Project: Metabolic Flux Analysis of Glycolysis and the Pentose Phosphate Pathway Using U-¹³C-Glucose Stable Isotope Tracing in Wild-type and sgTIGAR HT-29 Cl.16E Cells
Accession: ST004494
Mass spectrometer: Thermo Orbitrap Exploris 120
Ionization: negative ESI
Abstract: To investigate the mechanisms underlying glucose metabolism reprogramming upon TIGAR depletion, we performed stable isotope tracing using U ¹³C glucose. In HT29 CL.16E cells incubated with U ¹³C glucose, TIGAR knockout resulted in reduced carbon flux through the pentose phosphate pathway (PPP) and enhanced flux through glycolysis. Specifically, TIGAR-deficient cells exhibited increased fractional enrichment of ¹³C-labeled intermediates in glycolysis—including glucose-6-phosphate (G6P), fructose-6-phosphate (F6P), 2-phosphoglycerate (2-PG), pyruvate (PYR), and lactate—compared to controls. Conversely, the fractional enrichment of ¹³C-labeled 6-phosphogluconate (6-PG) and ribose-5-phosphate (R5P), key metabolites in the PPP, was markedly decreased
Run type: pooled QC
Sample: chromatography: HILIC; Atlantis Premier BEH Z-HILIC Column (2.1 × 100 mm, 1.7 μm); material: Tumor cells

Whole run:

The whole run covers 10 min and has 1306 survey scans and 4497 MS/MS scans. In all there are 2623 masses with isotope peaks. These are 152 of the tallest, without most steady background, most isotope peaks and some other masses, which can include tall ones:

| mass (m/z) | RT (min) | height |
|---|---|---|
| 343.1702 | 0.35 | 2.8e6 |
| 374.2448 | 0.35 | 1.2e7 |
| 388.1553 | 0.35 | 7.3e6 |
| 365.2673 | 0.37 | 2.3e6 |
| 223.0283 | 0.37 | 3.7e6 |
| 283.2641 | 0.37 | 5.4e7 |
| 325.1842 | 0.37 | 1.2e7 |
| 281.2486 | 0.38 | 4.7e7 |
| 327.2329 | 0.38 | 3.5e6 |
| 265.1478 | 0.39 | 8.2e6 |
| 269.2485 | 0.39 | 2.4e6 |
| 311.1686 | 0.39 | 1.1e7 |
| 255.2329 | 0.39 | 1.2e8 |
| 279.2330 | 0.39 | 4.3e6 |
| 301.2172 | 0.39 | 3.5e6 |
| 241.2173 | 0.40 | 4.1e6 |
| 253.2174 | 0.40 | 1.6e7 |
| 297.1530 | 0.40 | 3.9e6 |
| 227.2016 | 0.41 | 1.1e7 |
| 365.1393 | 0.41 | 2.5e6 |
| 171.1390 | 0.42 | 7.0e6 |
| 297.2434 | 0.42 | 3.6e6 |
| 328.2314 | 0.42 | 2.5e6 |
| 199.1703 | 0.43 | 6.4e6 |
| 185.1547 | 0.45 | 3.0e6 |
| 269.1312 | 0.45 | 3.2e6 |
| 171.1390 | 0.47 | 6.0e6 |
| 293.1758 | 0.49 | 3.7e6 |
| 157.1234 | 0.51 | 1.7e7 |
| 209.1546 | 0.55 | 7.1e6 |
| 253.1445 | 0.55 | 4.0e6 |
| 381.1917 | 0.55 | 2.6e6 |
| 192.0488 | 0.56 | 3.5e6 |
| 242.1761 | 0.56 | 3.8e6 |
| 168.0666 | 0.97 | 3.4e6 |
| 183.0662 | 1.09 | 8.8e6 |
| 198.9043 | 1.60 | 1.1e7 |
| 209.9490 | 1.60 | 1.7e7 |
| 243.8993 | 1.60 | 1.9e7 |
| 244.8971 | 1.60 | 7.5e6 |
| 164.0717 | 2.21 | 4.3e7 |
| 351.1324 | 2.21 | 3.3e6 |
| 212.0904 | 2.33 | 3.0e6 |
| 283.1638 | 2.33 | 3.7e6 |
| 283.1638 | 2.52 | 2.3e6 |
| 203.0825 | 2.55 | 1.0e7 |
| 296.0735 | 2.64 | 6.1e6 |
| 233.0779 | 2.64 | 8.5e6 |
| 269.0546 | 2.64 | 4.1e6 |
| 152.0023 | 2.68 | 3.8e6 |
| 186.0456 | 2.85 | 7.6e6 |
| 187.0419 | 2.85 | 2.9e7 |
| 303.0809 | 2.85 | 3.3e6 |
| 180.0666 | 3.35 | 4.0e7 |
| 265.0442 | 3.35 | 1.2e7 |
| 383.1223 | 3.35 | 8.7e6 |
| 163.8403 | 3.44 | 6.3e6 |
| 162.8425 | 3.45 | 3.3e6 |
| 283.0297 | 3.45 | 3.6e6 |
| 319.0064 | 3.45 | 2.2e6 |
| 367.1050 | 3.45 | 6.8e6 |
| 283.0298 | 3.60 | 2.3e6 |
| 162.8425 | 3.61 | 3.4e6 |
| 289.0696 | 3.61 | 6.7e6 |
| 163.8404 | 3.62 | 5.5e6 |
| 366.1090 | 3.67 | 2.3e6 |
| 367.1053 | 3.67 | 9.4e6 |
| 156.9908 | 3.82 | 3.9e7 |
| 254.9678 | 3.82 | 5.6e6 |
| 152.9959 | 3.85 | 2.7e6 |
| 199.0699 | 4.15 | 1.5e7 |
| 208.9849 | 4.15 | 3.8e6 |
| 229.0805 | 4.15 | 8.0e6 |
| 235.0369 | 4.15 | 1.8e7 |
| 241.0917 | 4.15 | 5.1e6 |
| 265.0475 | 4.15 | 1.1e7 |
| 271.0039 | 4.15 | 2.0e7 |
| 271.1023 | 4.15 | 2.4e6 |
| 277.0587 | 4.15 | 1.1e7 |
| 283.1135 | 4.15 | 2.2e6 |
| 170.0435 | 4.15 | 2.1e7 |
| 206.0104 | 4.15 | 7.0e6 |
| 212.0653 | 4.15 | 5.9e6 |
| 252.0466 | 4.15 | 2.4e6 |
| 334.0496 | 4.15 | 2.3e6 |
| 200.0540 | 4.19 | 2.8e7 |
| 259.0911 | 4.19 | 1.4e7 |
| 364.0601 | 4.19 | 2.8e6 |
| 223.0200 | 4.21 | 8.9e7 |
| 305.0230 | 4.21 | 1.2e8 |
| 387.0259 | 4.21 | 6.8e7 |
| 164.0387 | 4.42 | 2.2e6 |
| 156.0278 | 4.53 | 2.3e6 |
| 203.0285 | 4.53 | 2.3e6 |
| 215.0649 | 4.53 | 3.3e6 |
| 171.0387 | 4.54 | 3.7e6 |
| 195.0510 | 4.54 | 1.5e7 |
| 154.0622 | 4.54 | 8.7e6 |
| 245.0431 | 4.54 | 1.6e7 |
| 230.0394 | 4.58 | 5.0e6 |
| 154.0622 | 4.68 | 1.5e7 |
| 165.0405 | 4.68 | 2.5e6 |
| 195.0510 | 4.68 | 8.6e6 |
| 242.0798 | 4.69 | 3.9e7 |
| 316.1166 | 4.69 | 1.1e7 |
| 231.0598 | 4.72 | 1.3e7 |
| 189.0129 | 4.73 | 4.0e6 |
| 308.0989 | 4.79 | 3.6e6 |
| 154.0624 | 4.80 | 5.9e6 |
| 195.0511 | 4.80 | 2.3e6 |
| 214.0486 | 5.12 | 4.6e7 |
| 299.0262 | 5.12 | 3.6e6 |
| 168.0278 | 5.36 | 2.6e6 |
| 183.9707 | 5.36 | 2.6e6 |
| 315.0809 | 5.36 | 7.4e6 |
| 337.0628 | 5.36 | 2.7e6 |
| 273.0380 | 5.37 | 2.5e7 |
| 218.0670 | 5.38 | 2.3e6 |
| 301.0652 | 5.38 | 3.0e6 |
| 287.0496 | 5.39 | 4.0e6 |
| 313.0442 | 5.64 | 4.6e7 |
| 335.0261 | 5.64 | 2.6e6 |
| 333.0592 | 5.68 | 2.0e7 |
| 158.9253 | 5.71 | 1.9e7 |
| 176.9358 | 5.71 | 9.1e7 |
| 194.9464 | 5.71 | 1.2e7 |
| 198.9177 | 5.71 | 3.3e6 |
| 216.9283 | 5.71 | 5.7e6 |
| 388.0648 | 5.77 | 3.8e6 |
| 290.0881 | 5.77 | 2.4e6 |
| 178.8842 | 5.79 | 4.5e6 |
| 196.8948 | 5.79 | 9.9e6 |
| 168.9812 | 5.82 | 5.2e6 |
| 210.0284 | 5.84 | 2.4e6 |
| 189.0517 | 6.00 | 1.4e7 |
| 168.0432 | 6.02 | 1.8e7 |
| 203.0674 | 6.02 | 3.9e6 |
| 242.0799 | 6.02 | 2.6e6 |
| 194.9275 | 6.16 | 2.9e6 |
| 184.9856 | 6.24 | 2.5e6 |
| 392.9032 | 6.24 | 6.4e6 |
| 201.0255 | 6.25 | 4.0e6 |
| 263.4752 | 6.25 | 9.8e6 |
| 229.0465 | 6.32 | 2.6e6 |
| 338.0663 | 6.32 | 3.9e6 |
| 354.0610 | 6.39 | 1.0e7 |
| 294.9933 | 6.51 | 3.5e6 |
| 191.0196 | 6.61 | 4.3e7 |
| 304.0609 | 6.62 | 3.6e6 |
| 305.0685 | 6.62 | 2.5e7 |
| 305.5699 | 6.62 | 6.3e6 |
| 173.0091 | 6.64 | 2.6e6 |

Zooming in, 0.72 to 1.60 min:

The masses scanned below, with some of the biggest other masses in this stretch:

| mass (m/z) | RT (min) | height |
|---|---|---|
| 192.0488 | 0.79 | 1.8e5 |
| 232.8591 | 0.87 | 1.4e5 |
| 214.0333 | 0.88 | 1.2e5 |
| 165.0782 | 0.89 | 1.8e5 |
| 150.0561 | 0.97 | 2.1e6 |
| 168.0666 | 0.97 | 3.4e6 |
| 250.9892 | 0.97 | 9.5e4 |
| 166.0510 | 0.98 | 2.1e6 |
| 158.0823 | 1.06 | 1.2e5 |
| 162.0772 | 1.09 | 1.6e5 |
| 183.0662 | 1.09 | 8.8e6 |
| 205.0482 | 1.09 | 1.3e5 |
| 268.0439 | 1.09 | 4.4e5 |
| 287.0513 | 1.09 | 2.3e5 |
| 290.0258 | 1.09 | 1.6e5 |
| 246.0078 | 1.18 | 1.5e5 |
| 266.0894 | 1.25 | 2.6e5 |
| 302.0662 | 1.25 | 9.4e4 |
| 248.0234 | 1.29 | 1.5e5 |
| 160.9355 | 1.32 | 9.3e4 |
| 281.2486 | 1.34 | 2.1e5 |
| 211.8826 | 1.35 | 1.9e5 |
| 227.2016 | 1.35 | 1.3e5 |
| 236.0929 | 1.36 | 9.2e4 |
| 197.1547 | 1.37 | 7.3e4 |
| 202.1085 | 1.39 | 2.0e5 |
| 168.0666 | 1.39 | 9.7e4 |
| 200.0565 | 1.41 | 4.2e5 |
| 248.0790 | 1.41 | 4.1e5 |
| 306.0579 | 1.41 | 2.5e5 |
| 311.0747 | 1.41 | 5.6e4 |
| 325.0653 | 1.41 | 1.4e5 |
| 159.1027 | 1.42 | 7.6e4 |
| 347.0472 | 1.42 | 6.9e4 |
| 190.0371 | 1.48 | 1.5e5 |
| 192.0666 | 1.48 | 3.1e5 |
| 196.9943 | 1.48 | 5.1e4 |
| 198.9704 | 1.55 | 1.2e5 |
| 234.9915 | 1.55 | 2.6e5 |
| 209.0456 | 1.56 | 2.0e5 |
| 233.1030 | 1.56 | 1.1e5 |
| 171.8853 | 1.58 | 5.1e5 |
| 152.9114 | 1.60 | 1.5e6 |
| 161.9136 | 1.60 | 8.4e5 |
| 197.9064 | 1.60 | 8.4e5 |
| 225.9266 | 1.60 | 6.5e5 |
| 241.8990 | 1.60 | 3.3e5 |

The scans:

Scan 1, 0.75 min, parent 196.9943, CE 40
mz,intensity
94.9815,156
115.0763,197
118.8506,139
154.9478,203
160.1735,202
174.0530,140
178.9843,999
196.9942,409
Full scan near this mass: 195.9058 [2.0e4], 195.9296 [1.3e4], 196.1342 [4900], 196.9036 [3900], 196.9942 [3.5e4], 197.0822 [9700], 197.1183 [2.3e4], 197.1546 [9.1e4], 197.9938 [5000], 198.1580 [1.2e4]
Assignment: Reads as inorganic or metal-containing ion. (p = 0.65) The spectrum may be mixed.

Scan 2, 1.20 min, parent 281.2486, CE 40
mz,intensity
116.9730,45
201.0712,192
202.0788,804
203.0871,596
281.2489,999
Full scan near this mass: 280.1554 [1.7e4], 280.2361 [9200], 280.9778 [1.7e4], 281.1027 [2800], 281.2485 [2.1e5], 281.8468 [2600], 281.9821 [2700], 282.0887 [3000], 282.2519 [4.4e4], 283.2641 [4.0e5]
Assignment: The ion is C18H33O2-. Some main peaks are unassigned, so the spectrum may be mixed.

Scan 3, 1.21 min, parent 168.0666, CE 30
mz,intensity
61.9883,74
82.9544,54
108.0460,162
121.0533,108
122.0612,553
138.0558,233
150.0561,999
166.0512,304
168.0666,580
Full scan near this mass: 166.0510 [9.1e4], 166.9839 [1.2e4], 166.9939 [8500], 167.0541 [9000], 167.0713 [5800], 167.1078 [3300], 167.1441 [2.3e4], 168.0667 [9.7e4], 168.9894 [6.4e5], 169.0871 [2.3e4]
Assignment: [M-H]- of pyridoxine (C8H11NO3); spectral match. Cc1ncc(CO)c(CO)c1O. (Organoheterocyclic compounds > Pyridines and derivatives).
Peak assignments: 108.0460 C6H6NO- loss of C2H4O2; 121.0533 C7H7NO-•; 122.0612 C7H8NO- loss of CH2O2; 138.0558 C7H8NO2- loss of CH2O; 150.0561 C8H8NO2- loss of H2O; 168.0666 C8H10NO3- (precursor)

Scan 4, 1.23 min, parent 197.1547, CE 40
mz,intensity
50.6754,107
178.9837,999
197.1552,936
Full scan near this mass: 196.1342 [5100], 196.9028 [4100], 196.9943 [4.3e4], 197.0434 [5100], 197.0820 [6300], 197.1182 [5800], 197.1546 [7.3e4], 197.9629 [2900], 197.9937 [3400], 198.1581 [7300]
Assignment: The ion is C12H21O2-. A better scan would help confirm this. The spectrum may be mixed.

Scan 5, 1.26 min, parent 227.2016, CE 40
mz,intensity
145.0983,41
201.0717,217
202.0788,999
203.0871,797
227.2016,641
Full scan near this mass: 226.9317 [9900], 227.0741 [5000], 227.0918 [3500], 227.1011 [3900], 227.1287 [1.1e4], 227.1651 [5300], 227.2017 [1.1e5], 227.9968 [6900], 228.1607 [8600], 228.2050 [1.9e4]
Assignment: The ion is C14H27O2-. Some main peaks are unassigned, so the spectrum may be mixed.

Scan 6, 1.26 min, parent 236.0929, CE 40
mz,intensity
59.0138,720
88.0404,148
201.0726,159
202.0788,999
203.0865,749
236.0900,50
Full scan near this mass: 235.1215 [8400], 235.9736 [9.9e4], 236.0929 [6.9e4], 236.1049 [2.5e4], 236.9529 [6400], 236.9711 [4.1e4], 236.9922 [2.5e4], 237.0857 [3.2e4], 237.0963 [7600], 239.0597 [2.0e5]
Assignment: Fragments with one fitting formula: 88.0404 C3H6NO2-, 59.0138 C2H3O2-. The spectrum may be mixed.

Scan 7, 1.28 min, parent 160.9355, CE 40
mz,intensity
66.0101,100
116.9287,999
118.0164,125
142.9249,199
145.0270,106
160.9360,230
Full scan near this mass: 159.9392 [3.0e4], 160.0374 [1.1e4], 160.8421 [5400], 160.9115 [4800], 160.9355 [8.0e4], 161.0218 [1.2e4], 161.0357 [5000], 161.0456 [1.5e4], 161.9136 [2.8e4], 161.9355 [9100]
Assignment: Reads as inorganic or metal-containing ion. (p = 0.80)

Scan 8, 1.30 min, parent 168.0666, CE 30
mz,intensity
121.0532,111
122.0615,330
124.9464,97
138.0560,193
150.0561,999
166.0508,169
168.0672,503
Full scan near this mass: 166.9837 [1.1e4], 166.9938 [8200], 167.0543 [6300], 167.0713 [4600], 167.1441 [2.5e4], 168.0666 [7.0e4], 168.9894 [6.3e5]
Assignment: C8H11NO3, seen as [M-H]-. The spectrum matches pyridoxine, Oc1c(C)ncc(CO)c1CO (MSI level 2). Class: Organoheterocyclic compounds > Pyridines and derivatives.
Peak assignments: 121.0532 C7H7NO-•; 122.0615 C7H8NO- loss of CH2O2; 138.0560 C7H8NO2- loss of CH2O; 150.0561 C8H8NO2- loss of H2O; 168.0672 C8H10NO3- (precursor)

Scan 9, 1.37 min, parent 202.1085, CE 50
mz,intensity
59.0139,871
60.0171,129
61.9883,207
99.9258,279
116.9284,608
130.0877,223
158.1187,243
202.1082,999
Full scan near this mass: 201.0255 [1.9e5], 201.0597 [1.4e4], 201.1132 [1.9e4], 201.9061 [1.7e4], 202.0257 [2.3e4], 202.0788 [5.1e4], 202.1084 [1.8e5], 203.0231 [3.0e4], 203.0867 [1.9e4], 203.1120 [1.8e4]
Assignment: The ion is C9H16NO4-. (p = 0.99).
Peak assignments: 59.0139 C2H3O2-; 130.0877 C6H12NO2- loss of C3H4O2; 158.1187 C8H16NO2- loss of CO2; 202.1082 C9H16NO4- (precursor)

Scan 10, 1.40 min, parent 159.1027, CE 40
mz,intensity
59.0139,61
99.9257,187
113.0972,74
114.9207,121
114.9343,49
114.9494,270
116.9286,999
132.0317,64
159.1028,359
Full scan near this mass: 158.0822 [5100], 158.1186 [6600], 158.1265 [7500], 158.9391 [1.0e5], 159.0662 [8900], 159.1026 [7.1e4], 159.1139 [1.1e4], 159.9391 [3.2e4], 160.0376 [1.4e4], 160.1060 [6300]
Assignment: The ion is C8H15O3-. Some main peaks are unassigned, so the spectrum may be mixed. The spectrum may be mixed.

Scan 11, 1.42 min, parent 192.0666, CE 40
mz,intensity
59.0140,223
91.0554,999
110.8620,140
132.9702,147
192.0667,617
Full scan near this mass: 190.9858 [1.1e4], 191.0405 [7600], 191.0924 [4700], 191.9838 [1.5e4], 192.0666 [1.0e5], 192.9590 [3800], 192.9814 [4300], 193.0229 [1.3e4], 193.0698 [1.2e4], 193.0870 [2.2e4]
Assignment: C10H10NO3-; most likely C10H11NO3 as [M-H]-. No structure assigned. (p = 0.93).
Peak assignments: 59.0140 C2H3O2-; 91.0554 C7H7-; 192.0667 C10H10NO3- (precursor)

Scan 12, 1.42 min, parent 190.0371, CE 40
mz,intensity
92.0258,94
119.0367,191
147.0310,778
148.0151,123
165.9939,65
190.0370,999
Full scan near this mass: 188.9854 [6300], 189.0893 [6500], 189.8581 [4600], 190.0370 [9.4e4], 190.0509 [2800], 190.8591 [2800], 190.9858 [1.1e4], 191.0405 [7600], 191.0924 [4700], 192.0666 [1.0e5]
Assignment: C7H4N5O2-; most likely C7H5N5O2 as [M-H]-. No structure assigned. (p = 0.95). Likely class: Pteridines and derivatives.
Chance of each structure for C7H5N5O2 [M-H]-: 2-amino-4-oxo-1H-pteridine-6-carbaldehyde, Nc1nc(=O)c2nc(C=O)cnc2[nH]1 0.35; 7-amino-8H-pyrazino[2,3-e][1,3]diazepine-5,9-dione, Nc1nc(=O)c2nccnc2c(=O)[nH]1 0.09; ADG, NC(=O)C1=C2C(=O)N=C(N)N=C2N=C1 0.04; 2-amino-7-methylpteridine-4,6-dione, CC1=NC2=NC(N)=NC(=O)C2=NC1=O 0.04; none of these 0.48
Peak assignments: 92.0258 C4H2N3- loss of C3H2N2O2; 119.0367 C5H3N4- loss of C2HNO2; 190.0370 C7H4N5O2- (precursor)

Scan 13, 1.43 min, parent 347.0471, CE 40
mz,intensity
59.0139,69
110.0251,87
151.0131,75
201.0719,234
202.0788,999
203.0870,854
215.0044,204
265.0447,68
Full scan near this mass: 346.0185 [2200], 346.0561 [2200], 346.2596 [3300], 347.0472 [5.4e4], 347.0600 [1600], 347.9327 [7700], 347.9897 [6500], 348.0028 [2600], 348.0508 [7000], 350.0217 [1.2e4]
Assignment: Precursor loses C5H8O4 to 215.0044. Fragments with one fitting formula: 110.0251 C5H4NO2-, 59.0139 C2H3O2-.

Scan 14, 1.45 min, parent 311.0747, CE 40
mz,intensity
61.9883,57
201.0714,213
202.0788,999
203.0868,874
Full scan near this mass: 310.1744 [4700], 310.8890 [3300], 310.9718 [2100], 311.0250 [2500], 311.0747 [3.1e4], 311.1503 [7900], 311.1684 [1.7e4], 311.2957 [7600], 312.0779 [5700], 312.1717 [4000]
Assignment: Tentative formulas, best first: C18H15O3S- 0.90. The first would be C18H16O3S as [M-H]-. The spectrum may be mixed.

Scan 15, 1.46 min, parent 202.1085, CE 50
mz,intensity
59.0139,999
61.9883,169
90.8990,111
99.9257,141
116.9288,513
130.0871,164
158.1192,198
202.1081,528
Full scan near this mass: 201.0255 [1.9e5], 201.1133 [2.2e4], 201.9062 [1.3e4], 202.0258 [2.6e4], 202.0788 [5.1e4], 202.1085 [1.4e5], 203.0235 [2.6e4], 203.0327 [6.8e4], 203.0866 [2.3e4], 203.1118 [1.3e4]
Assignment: The ion is C9H16NO4-. (p = 0.99).
Peak assignments: 59.0139 C2H3O2-; 130.0871 C6H12NO2- loss of C3H4O2; 158.1192 C8H16NO2- loss of CO2; 202.1081 C9H16NO4- (precursor)

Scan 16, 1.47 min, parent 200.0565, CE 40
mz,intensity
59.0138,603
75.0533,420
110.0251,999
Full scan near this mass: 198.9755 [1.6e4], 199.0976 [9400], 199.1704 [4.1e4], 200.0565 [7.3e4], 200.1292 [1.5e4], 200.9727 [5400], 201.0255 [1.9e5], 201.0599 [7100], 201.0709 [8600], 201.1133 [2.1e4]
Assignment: The ion is C8H10NO5-. (p = 0.97).
Peak assignments: 59.0138 C2H3O2-; 110.0251 C5H4NO2- loss of C3H6O3

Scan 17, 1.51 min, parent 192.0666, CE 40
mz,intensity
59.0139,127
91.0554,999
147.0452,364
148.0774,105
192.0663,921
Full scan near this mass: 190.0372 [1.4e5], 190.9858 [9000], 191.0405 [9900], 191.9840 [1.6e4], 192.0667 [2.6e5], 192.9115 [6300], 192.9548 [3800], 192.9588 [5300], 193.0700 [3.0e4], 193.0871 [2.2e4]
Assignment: [M-H]- of C10H11NO3, probably N-Formyl-phenylalanine, O=CNC(Cc1ccccc1)C(=O)O. (p = 0.74).
Chance of each structure for C10H11NO3 [M-H]-: N-Formyl-phenylalanine, O=CNC(Cc1ccccc1)C(=O)O 0.74; (1-formamido-2-phenylethyl) formate, O=CNC(Cc1ccccc1)OC=O 0.06; none of these 0.20
Peak assignments: 59.0139 C2H3O2- acetate or sugar cross-ring ion; 91.0554 C7H7-; 147.0452 C9H7O2- loss of CH3NO; 148.0774 C9H10NO- loss of CO2; 192.0663 C10H10NO3- (precursor)

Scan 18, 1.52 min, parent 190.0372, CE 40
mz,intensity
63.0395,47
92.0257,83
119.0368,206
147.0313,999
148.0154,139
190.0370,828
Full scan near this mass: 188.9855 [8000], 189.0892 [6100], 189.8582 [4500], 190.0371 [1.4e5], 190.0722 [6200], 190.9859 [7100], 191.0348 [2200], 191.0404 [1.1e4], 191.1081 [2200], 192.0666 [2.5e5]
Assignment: C7H4N5O2-; most likely C7H5N5O2 as [M-H]-. No structure assigned. (p = 0.96). Likely class: Pteridines and derivatives.
Chance of each structure for C7H5N5O2 [M-H]-: 2-amino-4-oxo-1H-pteridine-6-carbaldehyde, Nc1nc(=O)c2nc(C=O)cnc2[nH]1 0.35; 7-amino-8H-pyrazino[2,3-e][1,3]diazepine-5,9-dione, Nc1nc(=O)c2nccnc2c(=O)[nH]1 0.09; ADG, NC(=O)C1=C2C(=O)N=C(N)N=C2N=C1 0.04; 2-amino-7-methylpteridine-4,6-dione, CC1=NC2=NC(N)=NC(=O)C2=NC1=O 0.04; none of these 0.48
Peak assignments: 92.0257 C4H2N3- loss of C3H2N2O2; 119.0368 C5H3N4- loss of C2HNO2; 190.0370 C7H4N5O2- (precursor)

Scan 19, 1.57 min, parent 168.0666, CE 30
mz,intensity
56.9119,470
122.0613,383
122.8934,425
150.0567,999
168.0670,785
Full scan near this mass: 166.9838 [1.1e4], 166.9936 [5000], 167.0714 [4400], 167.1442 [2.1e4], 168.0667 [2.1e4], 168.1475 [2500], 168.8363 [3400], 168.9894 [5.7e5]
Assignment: The ion is C8H10NO3-. (p = 1.00).
Peak assignments: 122.0613 C7H8NO- loss of CH2O2; 150.0567 C8H8NO2- loss of H2O; 168.0670 C8H10NO3- (precursor)

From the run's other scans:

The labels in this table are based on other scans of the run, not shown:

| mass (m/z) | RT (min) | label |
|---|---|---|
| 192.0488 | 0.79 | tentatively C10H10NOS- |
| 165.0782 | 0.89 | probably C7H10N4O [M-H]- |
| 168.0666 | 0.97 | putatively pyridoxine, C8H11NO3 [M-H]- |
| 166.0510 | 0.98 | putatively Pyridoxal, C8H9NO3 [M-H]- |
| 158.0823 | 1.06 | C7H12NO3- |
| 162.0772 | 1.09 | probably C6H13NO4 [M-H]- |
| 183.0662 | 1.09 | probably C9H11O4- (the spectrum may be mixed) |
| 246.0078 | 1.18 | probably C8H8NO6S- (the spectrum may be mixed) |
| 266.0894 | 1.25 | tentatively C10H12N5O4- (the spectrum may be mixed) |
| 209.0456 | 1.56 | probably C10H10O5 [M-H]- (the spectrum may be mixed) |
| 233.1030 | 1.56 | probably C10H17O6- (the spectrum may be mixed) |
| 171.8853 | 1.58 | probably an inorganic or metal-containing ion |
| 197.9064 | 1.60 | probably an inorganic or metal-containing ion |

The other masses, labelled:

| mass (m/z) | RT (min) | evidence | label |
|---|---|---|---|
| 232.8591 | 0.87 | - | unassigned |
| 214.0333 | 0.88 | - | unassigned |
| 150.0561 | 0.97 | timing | probably [M-H-H2O]- of the molecule that gives 168.0666 (putatively pyridoxine) |
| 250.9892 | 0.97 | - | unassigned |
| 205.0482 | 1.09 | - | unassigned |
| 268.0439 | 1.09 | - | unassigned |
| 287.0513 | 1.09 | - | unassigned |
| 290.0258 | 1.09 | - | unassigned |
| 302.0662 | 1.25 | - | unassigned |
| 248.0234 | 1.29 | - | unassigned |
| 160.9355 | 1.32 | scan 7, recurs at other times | probably an inorganic or metal-containing ion (perhaps background, or a peak's tail) |
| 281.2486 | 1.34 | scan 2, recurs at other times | probably C18H33O2- (the spectrum may be mixed) (perhaps background, or a peak's tail) |
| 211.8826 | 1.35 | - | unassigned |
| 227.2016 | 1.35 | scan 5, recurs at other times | probably C14H27O2- (the spectrum may be mixed) (perhaps background, or a peak's tail) |
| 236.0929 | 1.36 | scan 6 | unassigned |
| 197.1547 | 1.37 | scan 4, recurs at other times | probably C12H21O2- (the spectrum may be mixed) (perhaps background, or a peak's tail) |
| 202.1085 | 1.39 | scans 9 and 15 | C9H16NO4- |
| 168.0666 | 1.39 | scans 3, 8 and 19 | putatively pyridoxine, C8H11NO3 [M-H]- |
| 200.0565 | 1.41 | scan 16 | C8H10NO5- |
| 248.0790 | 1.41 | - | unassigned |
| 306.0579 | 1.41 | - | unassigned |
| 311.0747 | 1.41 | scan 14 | unassigned |
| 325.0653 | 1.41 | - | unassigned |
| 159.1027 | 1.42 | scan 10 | probably C8H15O3- (the spectrum may be mixed) |
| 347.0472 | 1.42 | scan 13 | unassigned |
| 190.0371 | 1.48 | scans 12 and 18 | probably C7H5N5O2 [M-H]- |
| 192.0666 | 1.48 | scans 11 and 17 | likely N-Formyl-phenylalanine, C10H11NO3 [M-H]- |
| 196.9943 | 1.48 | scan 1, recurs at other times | probably an inorganic or metal-containing ion (perhaps background, or a peak's tail) |
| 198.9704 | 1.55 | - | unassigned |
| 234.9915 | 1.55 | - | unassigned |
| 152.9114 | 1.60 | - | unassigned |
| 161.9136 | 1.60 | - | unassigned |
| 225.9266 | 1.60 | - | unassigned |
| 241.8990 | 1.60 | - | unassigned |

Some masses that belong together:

- At 0.97 min, 2 masses probably come from one molecule, putatively pyridoxine (C8H11NO3): 168.0666 [M-H]- and 150.0561 [M-H-H2O]-.